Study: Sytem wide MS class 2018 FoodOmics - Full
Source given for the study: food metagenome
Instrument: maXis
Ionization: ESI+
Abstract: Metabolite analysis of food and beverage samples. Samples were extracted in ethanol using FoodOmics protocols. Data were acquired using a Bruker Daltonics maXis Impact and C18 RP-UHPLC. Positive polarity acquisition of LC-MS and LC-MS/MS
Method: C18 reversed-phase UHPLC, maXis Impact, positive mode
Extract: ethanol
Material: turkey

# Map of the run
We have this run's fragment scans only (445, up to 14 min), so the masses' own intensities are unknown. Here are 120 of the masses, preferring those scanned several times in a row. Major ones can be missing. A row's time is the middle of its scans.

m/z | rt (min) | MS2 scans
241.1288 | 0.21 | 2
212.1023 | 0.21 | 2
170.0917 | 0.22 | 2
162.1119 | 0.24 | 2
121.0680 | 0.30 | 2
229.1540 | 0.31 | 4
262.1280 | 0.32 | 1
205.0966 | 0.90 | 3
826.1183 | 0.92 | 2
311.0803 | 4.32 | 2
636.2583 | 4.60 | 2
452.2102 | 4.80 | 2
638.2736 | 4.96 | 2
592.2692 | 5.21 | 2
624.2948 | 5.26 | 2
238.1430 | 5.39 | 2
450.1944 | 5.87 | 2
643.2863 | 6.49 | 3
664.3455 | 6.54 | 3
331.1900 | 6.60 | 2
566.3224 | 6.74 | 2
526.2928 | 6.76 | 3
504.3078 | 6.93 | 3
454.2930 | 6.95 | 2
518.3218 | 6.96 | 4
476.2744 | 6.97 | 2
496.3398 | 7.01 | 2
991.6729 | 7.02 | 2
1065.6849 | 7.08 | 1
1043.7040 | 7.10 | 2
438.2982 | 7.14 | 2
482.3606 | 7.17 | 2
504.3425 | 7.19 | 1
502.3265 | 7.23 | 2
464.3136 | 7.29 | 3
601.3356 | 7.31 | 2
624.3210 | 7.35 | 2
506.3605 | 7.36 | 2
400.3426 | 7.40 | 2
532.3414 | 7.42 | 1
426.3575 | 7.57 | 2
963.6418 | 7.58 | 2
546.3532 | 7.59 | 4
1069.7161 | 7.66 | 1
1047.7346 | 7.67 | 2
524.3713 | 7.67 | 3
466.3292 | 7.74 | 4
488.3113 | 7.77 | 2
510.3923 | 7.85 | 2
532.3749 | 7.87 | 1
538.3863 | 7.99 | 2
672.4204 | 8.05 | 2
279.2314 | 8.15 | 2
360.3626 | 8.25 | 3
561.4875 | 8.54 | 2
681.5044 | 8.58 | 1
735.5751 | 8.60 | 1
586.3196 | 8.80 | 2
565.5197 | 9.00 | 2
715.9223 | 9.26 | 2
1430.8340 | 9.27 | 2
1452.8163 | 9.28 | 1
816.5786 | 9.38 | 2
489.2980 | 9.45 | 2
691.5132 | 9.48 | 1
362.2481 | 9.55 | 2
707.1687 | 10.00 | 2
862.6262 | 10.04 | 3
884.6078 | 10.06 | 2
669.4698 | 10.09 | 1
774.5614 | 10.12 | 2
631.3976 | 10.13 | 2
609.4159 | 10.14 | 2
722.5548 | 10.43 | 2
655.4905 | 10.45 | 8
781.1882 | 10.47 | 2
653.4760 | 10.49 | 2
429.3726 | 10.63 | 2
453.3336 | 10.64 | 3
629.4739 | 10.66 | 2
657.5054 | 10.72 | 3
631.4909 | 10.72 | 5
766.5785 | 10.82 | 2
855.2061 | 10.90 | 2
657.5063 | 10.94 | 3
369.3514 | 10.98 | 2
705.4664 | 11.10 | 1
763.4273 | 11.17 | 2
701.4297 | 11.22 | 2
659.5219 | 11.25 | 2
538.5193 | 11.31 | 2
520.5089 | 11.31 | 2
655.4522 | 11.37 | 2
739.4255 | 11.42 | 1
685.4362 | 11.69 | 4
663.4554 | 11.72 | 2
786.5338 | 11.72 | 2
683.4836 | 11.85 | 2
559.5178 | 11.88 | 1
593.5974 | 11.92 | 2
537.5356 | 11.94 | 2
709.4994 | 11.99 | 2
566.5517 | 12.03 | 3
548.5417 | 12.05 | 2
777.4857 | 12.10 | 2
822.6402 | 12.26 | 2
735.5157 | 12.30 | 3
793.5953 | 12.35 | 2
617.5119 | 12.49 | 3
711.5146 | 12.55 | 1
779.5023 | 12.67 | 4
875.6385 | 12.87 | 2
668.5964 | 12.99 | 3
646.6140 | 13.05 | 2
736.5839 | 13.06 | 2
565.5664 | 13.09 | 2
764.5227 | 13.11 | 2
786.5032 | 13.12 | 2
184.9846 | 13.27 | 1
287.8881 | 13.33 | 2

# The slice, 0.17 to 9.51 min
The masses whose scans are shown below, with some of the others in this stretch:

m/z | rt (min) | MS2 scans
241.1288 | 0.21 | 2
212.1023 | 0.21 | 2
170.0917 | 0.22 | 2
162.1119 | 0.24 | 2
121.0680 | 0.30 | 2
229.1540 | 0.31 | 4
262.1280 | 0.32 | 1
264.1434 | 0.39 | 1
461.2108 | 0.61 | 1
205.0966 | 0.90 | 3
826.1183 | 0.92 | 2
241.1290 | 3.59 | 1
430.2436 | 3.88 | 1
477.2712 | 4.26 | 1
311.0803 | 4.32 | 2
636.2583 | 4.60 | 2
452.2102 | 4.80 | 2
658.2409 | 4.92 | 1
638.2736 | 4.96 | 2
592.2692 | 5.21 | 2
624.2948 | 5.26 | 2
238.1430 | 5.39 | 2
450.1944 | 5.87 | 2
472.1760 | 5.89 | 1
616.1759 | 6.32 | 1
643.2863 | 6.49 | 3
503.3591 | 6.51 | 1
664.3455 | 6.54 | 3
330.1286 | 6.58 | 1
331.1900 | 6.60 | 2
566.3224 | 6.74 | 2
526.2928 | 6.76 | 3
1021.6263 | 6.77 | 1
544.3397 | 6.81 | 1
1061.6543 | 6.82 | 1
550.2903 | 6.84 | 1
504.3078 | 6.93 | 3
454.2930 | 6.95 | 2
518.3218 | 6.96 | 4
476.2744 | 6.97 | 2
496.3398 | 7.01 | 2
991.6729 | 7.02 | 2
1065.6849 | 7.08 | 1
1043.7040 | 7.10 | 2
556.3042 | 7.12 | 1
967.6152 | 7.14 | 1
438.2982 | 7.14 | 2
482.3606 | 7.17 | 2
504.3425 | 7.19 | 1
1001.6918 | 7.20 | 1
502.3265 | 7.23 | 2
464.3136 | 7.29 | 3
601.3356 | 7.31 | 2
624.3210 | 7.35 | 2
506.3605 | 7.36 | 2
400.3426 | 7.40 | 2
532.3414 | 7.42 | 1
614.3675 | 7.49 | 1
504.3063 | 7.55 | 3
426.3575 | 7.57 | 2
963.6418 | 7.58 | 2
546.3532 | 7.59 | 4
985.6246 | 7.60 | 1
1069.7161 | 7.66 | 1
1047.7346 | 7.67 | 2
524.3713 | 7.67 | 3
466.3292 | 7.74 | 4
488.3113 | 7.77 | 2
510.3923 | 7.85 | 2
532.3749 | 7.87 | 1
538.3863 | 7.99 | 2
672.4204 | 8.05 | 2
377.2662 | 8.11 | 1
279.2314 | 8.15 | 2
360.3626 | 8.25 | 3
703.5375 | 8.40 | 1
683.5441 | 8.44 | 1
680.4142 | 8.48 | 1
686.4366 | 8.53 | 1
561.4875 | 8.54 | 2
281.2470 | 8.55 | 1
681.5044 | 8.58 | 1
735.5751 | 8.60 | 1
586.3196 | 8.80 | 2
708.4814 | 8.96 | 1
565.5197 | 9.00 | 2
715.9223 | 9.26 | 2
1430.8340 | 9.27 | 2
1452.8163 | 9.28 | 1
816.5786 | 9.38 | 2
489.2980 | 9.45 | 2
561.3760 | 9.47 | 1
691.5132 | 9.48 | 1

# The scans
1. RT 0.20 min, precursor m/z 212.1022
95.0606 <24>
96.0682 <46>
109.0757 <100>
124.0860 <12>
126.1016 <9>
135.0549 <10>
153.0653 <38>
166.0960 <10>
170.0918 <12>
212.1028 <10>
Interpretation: [M+H]+ of C9H13N3O3, probably N-Acetyl-3-methylhistidine, CC(=O)NC(Cc1cncn1C)C(=O)O.
Peaks: 95.0606 C5H7N2+; 109.0757 C6H9N2+; 124.0860 C6H10N3+ loss of C3H4O3; 126.1016 C6H12N3+ loss of C3H2O3; 135.0549 C7H7N2O+ loss of C2H7NO2; 153.0653 C7H9N2O2+ loss of C2H5NO; 170.0918 C7H12N3O2+ loss of C2H2O; 212.1028 precursor
Structure candidates for C9H13N3O3 [M+H]+, most likely first: N-Acetyl-3-methylhistidine, CC(=O)NC(Cc1cncn1C)C(=O)O, p=0.78; N-Acetyl-1-methyl-histidine, CC(=O)NC(Cc1cn(C)cn1)C(=O)O, p=0.03; not listed, p=0.19

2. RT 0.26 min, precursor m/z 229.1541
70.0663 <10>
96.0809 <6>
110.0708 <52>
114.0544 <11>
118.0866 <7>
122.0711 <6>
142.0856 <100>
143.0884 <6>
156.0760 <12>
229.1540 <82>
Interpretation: [M]+ of C11H21N2O3, probably Tmap, CC(C(=O)N1CCCC1C(=O)[O-])[N+](C)(C)C.
Peaks: 96.0809 C6H10N+; 114.0544 C5H8NO2+; 118.0866 C5H12NO2+; 142.0856 C7H12NO2+ loss of C4H9NO; 229.1540 precursor
Structure candidates for C11H20N2O3 [M]+, most likely first: Tmap, CC(C(=O)N1CCCC1C(=O)[O-])[N+](C)(C)C, p=0.77; not listed, p=0.23

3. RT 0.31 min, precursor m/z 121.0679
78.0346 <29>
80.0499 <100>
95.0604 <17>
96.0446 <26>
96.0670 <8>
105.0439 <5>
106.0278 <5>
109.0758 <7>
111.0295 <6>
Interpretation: No confident match or formula.

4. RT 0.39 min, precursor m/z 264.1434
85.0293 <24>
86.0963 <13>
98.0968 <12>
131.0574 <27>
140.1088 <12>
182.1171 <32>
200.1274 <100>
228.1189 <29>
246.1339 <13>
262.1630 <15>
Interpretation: Tentative composition C11H22NO6+. The call may need more than this one scan.
Peaks: 86.0963 C5H12N+; 98.0968 C6H12N+; 182.1171 C10H16NO2+; 200.1274 C10H18NO3+ loss of CH2O2 + H2O; 246.1339 C11H20NO5+ loss of H2O

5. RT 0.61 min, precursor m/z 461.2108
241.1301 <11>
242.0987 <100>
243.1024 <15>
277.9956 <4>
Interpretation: Tentative composition C18H34N2NaO10+. This scan alone may not settle the call.
Peaks: 242.0987 C9H17NNaO5+

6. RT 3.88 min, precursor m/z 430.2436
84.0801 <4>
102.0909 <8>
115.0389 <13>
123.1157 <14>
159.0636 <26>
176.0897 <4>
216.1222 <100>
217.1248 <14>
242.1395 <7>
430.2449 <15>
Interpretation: [M+H]+ of C21H35NO8, probably COC(=O)CCC(=O)OCCN1C(C)(C)CC(OC(=O)CCC(=O)OC)CC1(C)C. Likely class: Carboxylic acids and derivatives.
Peaks: 84.0801 C5H10N+ tetrahydropyridinium (piperidine type); 102.0909 C5H12NO+; 115.0389 C5H7O3+; 123.1157 C9H15+; 216.1222 C10H18NO4+; 242.1395 C12H20NO4+; 430.2449 precursor
Structure candidates for C21H35NO8 [M+H]+, most likely first: COC(=O)CCC(=O)OCCN1C(C)(C)CC(OC(=O)CCC(=O)OC)CC1(C)C, p=0.78; not listed, p=0.22

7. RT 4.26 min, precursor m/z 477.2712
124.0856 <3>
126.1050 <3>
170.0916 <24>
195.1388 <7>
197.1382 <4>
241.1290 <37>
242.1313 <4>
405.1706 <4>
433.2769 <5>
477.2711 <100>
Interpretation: Ion C24H37N4O6+, likely [M+H]+ of C24H36N4O6; structure open.
Peaks: 170.0916 C7H12N3O2+; 197.1382 C9H17N4O+; 241.1290 C10H17N4O3+; 477.2711 precursor

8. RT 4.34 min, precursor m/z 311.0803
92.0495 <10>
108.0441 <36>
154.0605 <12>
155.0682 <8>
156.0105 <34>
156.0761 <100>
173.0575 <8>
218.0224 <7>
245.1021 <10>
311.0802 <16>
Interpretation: [M+H]+ of C12H14N4O4S, probably Sulfadimethoxine, COc1cc(NS(=O)(=O)c2ccc(N)cc2)nc(OC)n1.
Peaks: 92.0495 C6H6N+; 108.0441 C6H6NO+; 154.0605 C6H8N3O2+; 156.0105 C6H6NO2S+; 156.0761 C6H10N3O2+; 218.0224 C6H8N3O4S+ loss of C6H7N; 245.1021 C12H13N4O2+ loss of H2O2S; 311.0802 precursor
Structure candidates for C12H14N4O4S [M+H]+, most likely first: Sulfadimethoxine, COc1cc(NS(=O)(=O)c2ccc(N)cc2)nc(OC)n1, p=0.79; sulphamoprine, COc1cc(OC)nc(NS(=O)(=O)c2ccc(N)cc2)n1, p=0.09; Sulfadoxine, COc1ncnc(NS(=O)(=O)c2ccc(N)cc2)c1OC, p=0.05; not listed, p=0.07

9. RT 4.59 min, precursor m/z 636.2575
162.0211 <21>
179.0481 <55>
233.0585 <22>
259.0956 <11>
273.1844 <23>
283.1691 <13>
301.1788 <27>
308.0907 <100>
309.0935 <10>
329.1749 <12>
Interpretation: Tentative composition C30H42N3O10S+. Likely class: Carboxylic acids and derivatives.
Peaks: 162.0211 C5H8NO3S+; 273.1844 C18H25O2+; 301.1788 C19H25O3+
Structure candidates for C30H41N3O10S [M+H]+, most likely first: CC(C)c1cc2c(c(O)c1O)C13CCCC(C)(C)C1C(OC3=O)C2SCC(NC(=O)CCC(N)C(=O)O)C(=O)NCC(=O)O (in silico), p=0.07; CC(C)c1cc2c(c(O)c1O)C13CCCC(C)(C)C1C(SCC(NC(=O)CCC(N)C(=O)O)C(=O)NCC(=O)O)C2OC3=O (in silico), p=0.04; not listed, p=0.89

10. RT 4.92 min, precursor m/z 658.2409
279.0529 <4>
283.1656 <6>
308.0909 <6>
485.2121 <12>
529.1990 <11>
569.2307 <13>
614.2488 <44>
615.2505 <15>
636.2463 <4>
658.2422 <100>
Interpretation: Losses from the precursor: CO2 to 614.2488, C5H7NO3 to 529.1990.

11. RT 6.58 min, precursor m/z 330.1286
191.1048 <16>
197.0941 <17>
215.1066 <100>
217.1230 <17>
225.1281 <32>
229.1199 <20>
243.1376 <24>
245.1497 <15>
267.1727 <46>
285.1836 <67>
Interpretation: Probably not a sample metabolite as such: calcium adduct ion, CaC13H26N2O3S+.

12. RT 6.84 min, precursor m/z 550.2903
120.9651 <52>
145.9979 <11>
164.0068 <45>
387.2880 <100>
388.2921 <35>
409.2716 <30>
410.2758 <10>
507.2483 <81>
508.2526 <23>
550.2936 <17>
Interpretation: Probably LPE 22:5, C27H46NO7P, as [M+Na]+.
Peaks: 145.9979 C2H6NNaO3P+; 164.0068 C6H5NaO4+•; 507.2483 C25H41NaO7P+ loss of C2H5N; 550.2936 precursor

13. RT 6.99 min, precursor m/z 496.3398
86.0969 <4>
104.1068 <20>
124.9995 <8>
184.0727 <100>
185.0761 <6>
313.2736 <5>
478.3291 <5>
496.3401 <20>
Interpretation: Fragments are those of a lysophosphatidylcholine. Mass fits LPC 16:0, C24H50NO7P, as [M+H]+.
Peaks: 86.0969 C5H12N+; 104.1068 C5H14NO+; 124.9995 C2H6O4P+; 184.0727 C5H15NO4P+; 313.2736 C19H37O3+; 478.3291 C24H49NO6P+ loss of H2O; 496.3401 precursor

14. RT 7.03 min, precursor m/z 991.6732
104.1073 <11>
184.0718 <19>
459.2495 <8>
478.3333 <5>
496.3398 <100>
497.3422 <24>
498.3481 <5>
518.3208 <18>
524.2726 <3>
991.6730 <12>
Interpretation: Appears at about the same time as scan 13, and together they fit one molecule, C24H50NO7P, as [M+H]+ there and [2M+H]+ here. That would make the ion C48H101N2O14P2+.
Peaks: 104.1073 C5H14NO+; 184.0718 C5H15NO4P+; 991.6730 precursor

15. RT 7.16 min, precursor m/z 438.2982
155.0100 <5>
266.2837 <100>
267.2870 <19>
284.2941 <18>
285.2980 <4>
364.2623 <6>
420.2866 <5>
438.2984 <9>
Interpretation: LPE O-16:1, C21H44NO6P, [M+H]+ (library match).
Peaks: 155.0100 C3H8O5P+; 266.2837 C18H36N+; 284.2941 C18H38NO+; 364.2623 C18H39NO4P+ loss of C3H6O2; 420.2866 C21H43NO5P+ loss of H2O; 438.2984 precursor

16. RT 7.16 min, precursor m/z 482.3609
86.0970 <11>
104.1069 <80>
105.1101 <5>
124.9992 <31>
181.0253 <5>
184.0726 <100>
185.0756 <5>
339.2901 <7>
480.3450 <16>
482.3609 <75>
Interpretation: [M+H]+ of C24H52NO6P. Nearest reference: LPC O-16:0; the fit is partial.
Peaks: 86.0970 C5H12N+; 104.1069 C5H14NO+; 124.9992 C2H6O4P+; 184.0726 C5H15NO4P+; 482.3609 precursor

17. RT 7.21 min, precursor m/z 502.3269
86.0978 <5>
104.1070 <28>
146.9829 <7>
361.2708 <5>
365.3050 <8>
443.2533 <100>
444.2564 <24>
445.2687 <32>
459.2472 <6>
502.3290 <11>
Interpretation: Tentative: LPC O-16:1 (C24H50NO6P, [M+Na]+).
Peaks: 104.1070 C5H14NO+; 146.9829 C4H4O4P+; 443.2533 C21H41NaO6P+ loss of C3H9N; 445.2687 C21H43NaO6P+ loss of C3H7N; 502.3290 precursor

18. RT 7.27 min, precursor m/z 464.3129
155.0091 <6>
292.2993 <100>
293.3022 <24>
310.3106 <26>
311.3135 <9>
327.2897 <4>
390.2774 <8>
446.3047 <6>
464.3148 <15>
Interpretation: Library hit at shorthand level: LPE O-18:2 | C23H46NO6P | [M+H]+. The chain is known only by its carbons and double bonds.
Peaks: 155.0091 C3H8O5P+; 292.2993 C20H38N+; 310.3106 C20H40NO+; 390.2774 C20H41NO4P+ loss of C3H6O2; 464.3148 precursor

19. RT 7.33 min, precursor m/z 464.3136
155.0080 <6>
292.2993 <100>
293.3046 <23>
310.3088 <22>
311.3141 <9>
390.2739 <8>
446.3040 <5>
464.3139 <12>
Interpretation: Ion C23H47NO6P+, likely [M+H]+ of C23H46NO6P; structure open.
Peaks: 292.2993 C20H38N+; 310.3088 C20H40NO+; 390.2739 C20H41NO4P+ loss of C3H6O2; 446.3040 C23H45NO5P+ loss of H2O; 464.3139 precursor
Structure candidates for C23H46NO6P [M+H]+, most likely first: CCCCCC=CCC=CCCCCCCCCNCCOP(=O)(O)OCC(O)CO (in silico), p=0.14; not listed, p=0.86

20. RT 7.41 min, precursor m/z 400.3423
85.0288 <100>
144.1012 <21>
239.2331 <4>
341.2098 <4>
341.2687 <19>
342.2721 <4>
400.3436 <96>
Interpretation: CAR 16:0, C23H45NO4, [M+H]+; acylcarnitine by its class-specific fragments. Branching and the place of the chain on the backbone are not determined.
Peaks: 85.0288 C4H5O2+; 144.1012 C7H14NO2+; 341.2687 C20H37O4+ loss of C3H9N; 400.3436 precursor

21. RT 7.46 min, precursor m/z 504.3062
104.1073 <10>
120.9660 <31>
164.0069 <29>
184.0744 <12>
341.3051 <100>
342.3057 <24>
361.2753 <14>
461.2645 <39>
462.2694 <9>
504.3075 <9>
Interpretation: Composition C23H48NNaO7P+; not identified further. Likely class: Glycerophospholipids.
Peaks: 104.1073 C5H14NO+; 341.3051 C21H41O3+; 461.2645 C21H43NaO7P+ loss of C2H5N; 504.3075 precursor

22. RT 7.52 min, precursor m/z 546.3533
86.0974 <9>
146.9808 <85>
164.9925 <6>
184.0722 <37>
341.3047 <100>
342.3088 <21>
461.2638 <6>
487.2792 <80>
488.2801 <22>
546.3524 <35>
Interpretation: Tentative: LPC 18:0 (C26H54NO7P, [M+Na]+).
Peaks: 146.9808 C2H5NaO4P+; 341.3047 C21H41O3+; 487.2792 C23H45NaO7P+ loss of C3H9N; 546.3524 precursor

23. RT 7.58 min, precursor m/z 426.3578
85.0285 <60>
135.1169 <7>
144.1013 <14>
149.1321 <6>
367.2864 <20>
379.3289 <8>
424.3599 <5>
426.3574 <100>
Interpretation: Lipid: CAR 18:1 (C25H47NO4, [M+H]+).
Peaks: 85.0285 C4H5O2+; 135.1169 C10H15+; 144.1013 C7H14NO2+; 149.1321 C11H17+; 426.3574 precursor

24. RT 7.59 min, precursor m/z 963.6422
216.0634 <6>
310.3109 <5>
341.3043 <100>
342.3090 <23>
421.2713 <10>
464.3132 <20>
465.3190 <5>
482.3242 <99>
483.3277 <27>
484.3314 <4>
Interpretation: Composition C46H97N2O14P2+; not identified further.
Peaks: 216.0634 C5H15NO6P+; 310.3109 C20H40NO+; 341.3043 C21H41O3+

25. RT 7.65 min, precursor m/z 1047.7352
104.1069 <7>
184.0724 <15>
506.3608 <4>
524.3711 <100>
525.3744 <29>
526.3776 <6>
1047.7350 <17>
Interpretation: Comes out with scan 22, and together they fit one molecule, C26H54NO7P, as [M+Na]+ there and [2M+H]+ here. So this ion is probably C52H109N2O14P2+.

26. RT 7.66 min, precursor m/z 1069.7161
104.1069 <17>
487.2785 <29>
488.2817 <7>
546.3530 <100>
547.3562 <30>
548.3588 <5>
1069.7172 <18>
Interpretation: Elutes with scan 22, and the two masses fit one molecule, C26H54NO7P, as [M+Na]+ there and [2M+Na]+ here. That would make the ion C52H108N2NaO14P2+.

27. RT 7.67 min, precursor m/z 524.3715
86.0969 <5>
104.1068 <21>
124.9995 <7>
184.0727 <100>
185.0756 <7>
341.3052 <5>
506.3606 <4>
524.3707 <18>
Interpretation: Comes out with scan 22, and the two masses fit one molecule, C26H54NO7P, as [M+Na]+ there and [M+H]+ here. Fragments are those of a lysophosphatidylcholine. Mass fits LPC 18:0, C26H54NO7P, as [M+H]+.
Peaks: 86.0969 C5H12N+; 104.1068 C5H14NO+; 124.9995 C2H6O4P+; 184.0727 C5H15NO4P+; 341.3052 C21H41O3+; 506.3606 C26H53NO6P+ loss of H2O; 524.3707 precursor

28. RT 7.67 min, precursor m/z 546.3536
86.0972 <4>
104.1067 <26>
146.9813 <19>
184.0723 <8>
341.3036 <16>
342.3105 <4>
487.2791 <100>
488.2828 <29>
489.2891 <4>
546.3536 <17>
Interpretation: Elutes with scan 27, and together they fit one molecule, C26H54NO7P, as [M+H]+ there and [M+Na]+ here. C26H54NO7P, seen as [M+Na]+: LPC 18:0. The spectrum gives chain length, not branching or attachment site.
Peaks: 86.0972 C5H12N+; 104.1067 C5H14NO+; 146.9813 C2H5NaO4P+; 341.3036 C21H41O3+; 487.2791 C23H45NaO7P+ loss of C3H9N; 546.3536 precursor

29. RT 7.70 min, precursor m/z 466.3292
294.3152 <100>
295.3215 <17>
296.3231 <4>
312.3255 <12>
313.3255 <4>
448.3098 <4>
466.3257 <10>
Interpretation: Ion C23H49NO6P+, likely [M+H]+ of C23H48NO6P; structure open.
Peaks: 294.3152 C20H40N+; 312.3255 C20H42NO+; 466.3257 precursor
Structure candidates for C23H48NO6P [M+H]+, most likely first: CCCCCCCCC=CCCCCCCCCNCCOP(=O)(O)OCC(O)CO (in silico), p=0.09; not listed, p=0.91

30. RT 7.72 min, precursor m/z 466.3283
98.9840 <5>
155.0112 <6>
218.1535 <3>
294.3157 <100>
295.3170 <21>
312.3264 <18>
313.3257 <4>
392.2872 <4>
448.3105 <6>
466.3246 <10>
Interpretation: Composition C23H49NO6P+; not identified further.
Peaks: 98.9840 H4O4P+; 294.3157 C20H40N+; 312.3264 C20H42NO+; 466.3246 precursor

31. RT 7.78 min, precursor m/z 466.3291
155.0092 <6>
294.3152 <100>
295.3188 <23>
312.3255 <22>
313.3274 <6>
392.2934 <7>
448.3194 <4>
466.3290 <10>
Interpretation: Composition C23H49NO6P+; not identified further.
Peaks: 155.0092 C3H8O5P+; 294.3152 C20H40N+; 312.3255 C20H42NO+; 392.2934 C20H43NO4P+ loss of C3H6O2; 448.3194 C23H47NO5P+ loss of H2O; 466.3290 precursor

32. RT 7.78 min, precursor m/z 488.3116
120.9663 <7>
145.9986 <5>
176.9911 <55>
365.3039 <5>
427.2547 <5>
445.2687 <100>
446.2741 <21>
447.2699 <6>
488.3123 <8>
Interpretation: Appears at about the same time as scan 29, and together they fit one molecule, C23H48NO6P, as [M+H]+ there and [M+Na]+ here. Probably LPE O-18:1, C23H48NO6P, as [M+Na]+.
Peaks: 176.9911 C3H7NaO5P+; 445.2687 C21H43NaO6P+ loss of C2H5N; 488.3123 precursor

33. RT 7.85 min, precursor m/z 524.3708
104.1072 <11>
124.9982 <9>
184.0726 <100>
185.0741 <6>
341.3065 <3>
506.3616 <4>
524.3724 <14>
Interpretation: This mass peaks at the same time as that of scan 22, and together they fit one molecule, C26H54NO7P, as [M+Na]+ there and [M+H]+ here. Level 3: LPC 18:0 | C26H54NO7P | [M+H]+.
Peaks: 104.1072 C5H14NO+; 184.0726 C5H15NO4P+; 524.3724 precursor

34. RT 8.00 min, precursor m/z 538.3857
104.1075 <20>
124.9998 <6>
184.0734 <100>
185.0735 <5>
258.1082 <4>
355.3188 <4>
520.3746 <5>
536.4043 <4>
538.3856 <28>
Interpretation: Level 3: LPC 19:0 | C27H56NO7P | [M+H]+.
Peaks: 104.1075 C5H14NO+; 124.9998 C2H6O4P+; 184.0734 C5H15NO4P+; 520.3746 C27H55NO6P+ loss of H2O; 538.3856 precursor

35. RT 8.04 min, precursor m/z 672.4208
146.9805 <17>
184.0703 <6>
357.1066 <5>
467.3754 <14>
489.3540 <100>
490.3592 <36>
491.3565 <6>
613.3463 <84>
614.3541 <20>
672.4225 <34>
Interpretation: [M+Na]+ of PC 25:1;O, C33H64NO9P.
Peaks: 146.9805 C2H5NaO4P+; 357.1066 C14H23NaO7P+; 613.3463 C30H55NaO9P+ loss of C3H9N; 672.4225 precursor

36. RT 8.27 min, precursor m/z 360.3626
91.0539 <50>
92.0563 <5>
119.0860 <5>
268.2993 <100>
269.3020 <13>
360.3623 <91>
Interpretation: Cetalkonium, CCCCCCCCCCCCCCCC[N+](C)(C)Cc1ccccc1 or a close isomer (C25H46N, [M]+).
Peaks: 91.0539 C7H7+; 119.0860 C9H11+; 268.2993 C18H38N+ loss of C7H8; 360.3623 precursor

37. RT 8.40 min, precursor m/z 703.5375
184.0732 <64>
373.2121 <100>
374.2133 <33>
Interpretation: Tentative formulas, best first: C38H76N2O7P+, score 0.19.

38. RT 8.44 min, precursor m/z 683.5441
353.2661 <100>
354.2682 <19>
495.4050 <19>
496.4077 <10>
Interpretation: Tentative composition C38H76NaO8+. This scan alone may not settle the call.

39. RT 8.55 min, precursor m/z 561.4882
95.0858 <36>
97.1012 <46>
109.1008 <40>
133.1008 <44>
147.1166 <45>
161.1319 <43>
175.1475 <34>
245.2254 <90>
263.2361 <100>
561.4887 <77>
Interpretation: Composition C36H65O4+; not identified further.
Peaks: 95.0858 C7H11+; 97.1012 C7H13+; 109.1008 C8H13+; 133.1008 C10H13+; 147.1166 C11H15+; 161.1319 C12H17+; 175.1475 C13H19+; 245.2254 C18H29+; 263.2361 C18H31O+; 561.4887 precursor

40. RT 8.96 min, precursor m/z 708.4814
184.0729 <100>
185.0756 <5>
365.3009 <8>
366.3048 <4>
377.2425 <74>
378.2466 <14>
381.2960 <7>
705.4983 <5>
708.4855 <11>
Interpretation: Tentative composition C36H71NO10P+.
Peaks: 184.0729 C5H15NO4P+; 377.2425 C19H38O5P+; 708.4855 precursor

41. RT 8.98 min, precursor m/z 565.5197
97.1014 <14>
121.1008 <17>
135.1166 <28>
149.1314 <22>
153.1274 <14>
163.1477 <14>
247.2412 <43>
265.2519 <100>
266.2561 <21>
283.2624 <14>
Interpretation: Composition C36H69O4+; not identified further. Likely class: Fatty Acyls.
Peaks: 97.1014 C7H13+; 121.1008 C9H13+; 135.1166 C10H15+; 149.1314 C11H17+; 153.1274 C10H17O+; 163.1477 C12H19+; 247.2412 C18H31+; 265.2519 C18H33O+; 283.2624 C18H35O2+

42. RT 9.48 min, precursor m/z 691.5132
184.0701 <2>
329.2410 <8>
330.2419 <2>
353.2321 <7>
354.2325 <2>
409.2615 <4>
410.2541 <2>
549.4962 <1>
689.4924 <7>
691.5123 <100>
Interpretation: Tentative composition C39H72NaO8+.

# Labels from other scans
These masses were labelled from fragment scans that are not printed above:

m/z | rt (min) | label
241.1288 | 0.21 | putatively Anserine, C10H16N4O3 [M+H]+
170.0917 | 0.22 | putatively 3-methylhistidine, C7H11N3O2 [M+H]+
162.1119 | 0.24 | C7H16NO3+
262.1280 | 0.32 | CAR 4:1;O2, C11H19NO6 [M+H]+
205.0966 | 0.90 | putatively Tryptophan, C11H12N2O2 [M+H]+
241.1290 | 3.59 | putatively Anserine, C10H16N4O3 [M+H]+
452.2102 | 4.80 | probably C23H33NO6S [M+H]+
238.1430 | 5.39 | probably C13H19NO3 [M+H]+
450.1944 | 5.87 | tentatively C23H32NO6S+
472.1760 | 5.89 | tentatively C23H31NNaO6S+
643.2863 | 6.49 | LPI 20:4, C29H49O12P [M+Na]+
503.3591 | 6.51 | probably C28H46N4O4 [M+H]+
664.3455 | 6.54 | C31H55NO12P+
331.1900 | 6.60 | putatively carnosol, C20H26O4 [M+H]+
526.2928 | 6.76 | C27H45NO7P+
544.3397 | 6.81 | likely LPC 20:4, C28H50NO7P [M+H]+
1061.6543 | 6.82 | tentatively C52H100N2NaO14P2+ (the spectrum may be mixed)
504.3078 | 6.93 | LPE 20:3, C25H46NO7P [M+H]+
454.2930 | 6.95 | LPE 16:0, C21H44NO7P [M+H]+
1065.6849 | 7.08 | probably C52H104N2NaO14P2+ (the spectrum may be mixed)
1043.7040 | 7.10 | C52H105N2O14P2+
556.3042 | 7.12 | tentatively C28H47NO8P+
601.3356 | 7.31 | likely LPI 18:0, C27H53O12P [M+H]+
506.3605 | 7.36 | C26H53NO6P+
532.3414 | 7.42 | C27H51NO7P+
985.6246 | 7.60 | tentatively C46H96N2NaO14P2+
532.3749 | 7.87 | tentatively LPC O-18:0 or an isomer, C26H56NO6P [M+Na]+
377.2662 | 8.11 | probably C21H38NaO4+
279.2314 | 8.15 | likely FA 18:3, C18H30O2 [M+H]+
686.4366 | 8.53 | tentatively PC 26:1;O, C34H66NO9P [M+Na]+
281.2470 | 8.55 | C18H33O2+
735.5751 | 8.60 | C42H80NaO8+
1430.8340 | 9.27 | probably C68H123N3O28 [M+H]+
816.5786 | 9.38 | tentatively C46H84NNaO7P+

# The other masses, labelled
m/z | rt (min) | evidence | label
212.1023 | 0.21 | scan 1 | likely N-Acetyl-3-methylhistidine, C9H13N3O3 [M+H]+
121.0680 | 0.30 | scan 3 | unknown
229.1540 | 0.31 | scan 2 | likely Tmap, C11H21N2O3 [M]+
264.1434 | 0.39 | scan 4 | tentatively C11H22NO6+
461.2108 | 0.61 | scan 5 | tentatively C18H34N2NaO10+
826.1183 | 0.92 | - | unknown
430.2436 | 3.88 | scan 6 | likely COC(=O)CCC(=O)OCCN1C(C)(C)CC(OC(=O)CCC(=O)OC)CC1(C)C, C21H35NO8 [M+H]+, usually a lab contaminant
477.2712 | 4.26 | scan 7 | probably C24H36N4O6 [M+H]+
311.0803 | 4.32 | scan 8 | likely Sulfadimethoxine, C12H14N4O4S [M+H]+, often an added standard
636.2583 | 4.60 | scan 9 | tentatively C30H42N3O10S+
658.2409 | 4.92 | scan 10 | unknown
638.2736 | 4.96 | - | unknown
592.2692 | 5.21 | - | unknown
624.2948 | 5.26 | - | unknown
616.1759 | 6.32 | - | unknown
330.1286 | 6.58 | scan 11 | probably a calcium adduct ion
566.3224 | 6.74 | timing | probably [M+Na]+ of the molecule that gives 544.3397 (likely LPC 20:4)
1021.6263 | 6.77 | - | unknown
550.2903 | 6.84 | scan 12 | likely LPE 22:5, C27H46NO7P [M+Na]+
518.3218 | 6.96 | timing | probably [M+Na]+ of the molecule that gives 496.3398 (LPC 16:0)
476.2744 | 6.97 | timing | probably [M+Na]+ of the molecule that gives 454.2930 (LPE 16:0)
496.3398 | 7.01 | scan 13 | LPC 16:0, C24H50NO7P [M+H]+
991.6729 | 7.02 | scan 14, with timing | probably [2M+H]+ of the molecule that gives 496.3398 (LPC 16:0)
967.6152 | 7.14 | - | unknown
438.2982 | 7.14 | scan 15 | putatively LPE O-16:1, C21H44NO6P [M+H]+
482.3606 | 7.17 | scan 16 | tentatively LPC O-16:0 or an isomer, C24H52NO6P [M+H]+
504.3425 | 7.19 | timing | probably [M+Na]+ of the molecule that gives 482.3606 (tentatively LPC O-16:0 or an isomer)
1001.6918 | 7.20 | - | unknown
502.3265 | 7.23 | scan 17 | tentatively LPC O-16:1 or an isomer, C24H50NO6P [M+Na]+
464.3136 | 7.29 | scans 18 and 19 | putatively LPE O-18:2, C23H46NO6P [M+H]+
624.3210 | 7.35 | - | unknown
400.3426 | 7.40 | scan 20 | CAR 16:0, C23H45NO4 [M+H]+
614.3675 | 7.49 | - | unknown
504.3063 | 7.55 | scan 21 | C23H48NNaO7P+
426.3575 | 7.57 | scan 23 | CAR 18:1, C25H47NO4 [M+H]+
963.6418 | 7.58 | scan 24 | C46H97N2O14P2+
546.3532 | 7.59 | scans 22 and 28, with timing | probably [M+Na]+ of the molecule that gives 524.3713 (LPC 18:0)
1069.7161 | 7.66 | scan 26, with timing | probably [2M+Na]+ of the molecule that gives 524.3713 (LPC 18:0)
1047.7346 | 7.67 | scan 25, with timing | probably [2M+H]+ of the molecule that gives 524.3713 (LPC 18:0)
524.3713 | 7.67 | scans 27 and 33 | LPC 18:0, C26H54NO7P [M+H]+
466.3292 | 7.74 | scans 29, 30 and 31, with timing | probably [M+H]+ of the molecule that gives 488.3113 (likely LPE O-18:1)
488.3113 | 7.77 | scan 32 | likely LPE O-18:1, C23H48NO6P [M+Na]+
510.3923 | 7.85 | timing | probably [M+H]+ of the molecule that gives 532.3749 (tentatively LPC O-18:0 or an isomer)
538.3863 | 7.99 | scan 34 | LPC 19:0, C27H56NO7P [M+H]+
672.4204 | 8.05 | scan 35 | PC 25:1;O, C33H64NO9P [M+Na]+
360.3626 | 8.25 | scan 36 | Cetalkonium or an isomer, C25H46N [M]+, usually a lab contaminant
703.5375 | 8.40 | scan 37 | unknown
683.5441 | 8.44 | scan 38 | tentatively C38H76NaO8+
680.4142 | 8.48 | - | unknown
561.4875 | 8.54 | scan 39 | C36H65O4+
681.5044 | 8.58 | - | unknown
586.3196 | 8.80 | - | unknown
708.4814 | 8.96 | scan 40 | tentatively C36H71NO10P+
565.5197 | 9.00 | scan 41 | C36H69O4+
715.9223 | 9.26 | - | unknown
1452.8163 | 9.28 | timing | probably [M+Na]+ of the molecule that gives 1430.8340 (C68H123N3O28)
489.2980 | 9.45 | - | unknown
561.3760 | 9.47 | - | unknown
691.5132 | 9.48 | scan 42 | tentatively C39H72NaO8+

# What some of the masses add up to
- At 6.81 min, 2 masses probably come from one molecule, likely LPC 20:4 (C28H50NO7P): 544.3397 [M+H]+ and 566.3224 [M+Na]+.
- At 6.95 min, 2 masses probably come from one molecule, LPE 16:0 (C21H44NO7P): 454.2930 [M+H]+ and 476.2744 [M+Na]+.
- At 7.01 min, 3 masses probably come from one molecule, LPC 16:0 (C24H50NO7P): 496.3398 [M+H]+, 518.3218 [M+Na]+ and 991.6729 [2M+H]+.
- At 7.17 min, 2 masses probably come from one molecule, tentatively LPC O-16:0 or an isomer (C24H52NO6P): 482.3606 [M+H]+ and 504.3425 [M+Na]+.
- At 7.67 min, 4 masses probably come from one molecule, LPC 18:0 (C26H54NO7P): 524.3713 [M+H]+, 546.3532 [M+Na]+, 1047.7346 [2M+H]+ and 1069.7161 [2M+Na]+.
- At 7.77 min, 2 masses probably come from one molecule, likely LPE O-18:1 (C23H48NO6P): 488.3113 [M+Na]+ and 466.3292 [M+H]+.
- At 7.87 min, 2 masses probably come from one molecule, tentatively LPC O-18:0 or an isomer (C26H56NO6P): 532.3749 [M+Na]+ and 510.3923 [M+H]+.
- At 9.27 min, 2 masses probably come from one molecule, C68H123N3O28: 1430.8340 [M+H]+ and 1452.8163 [M+Na]+.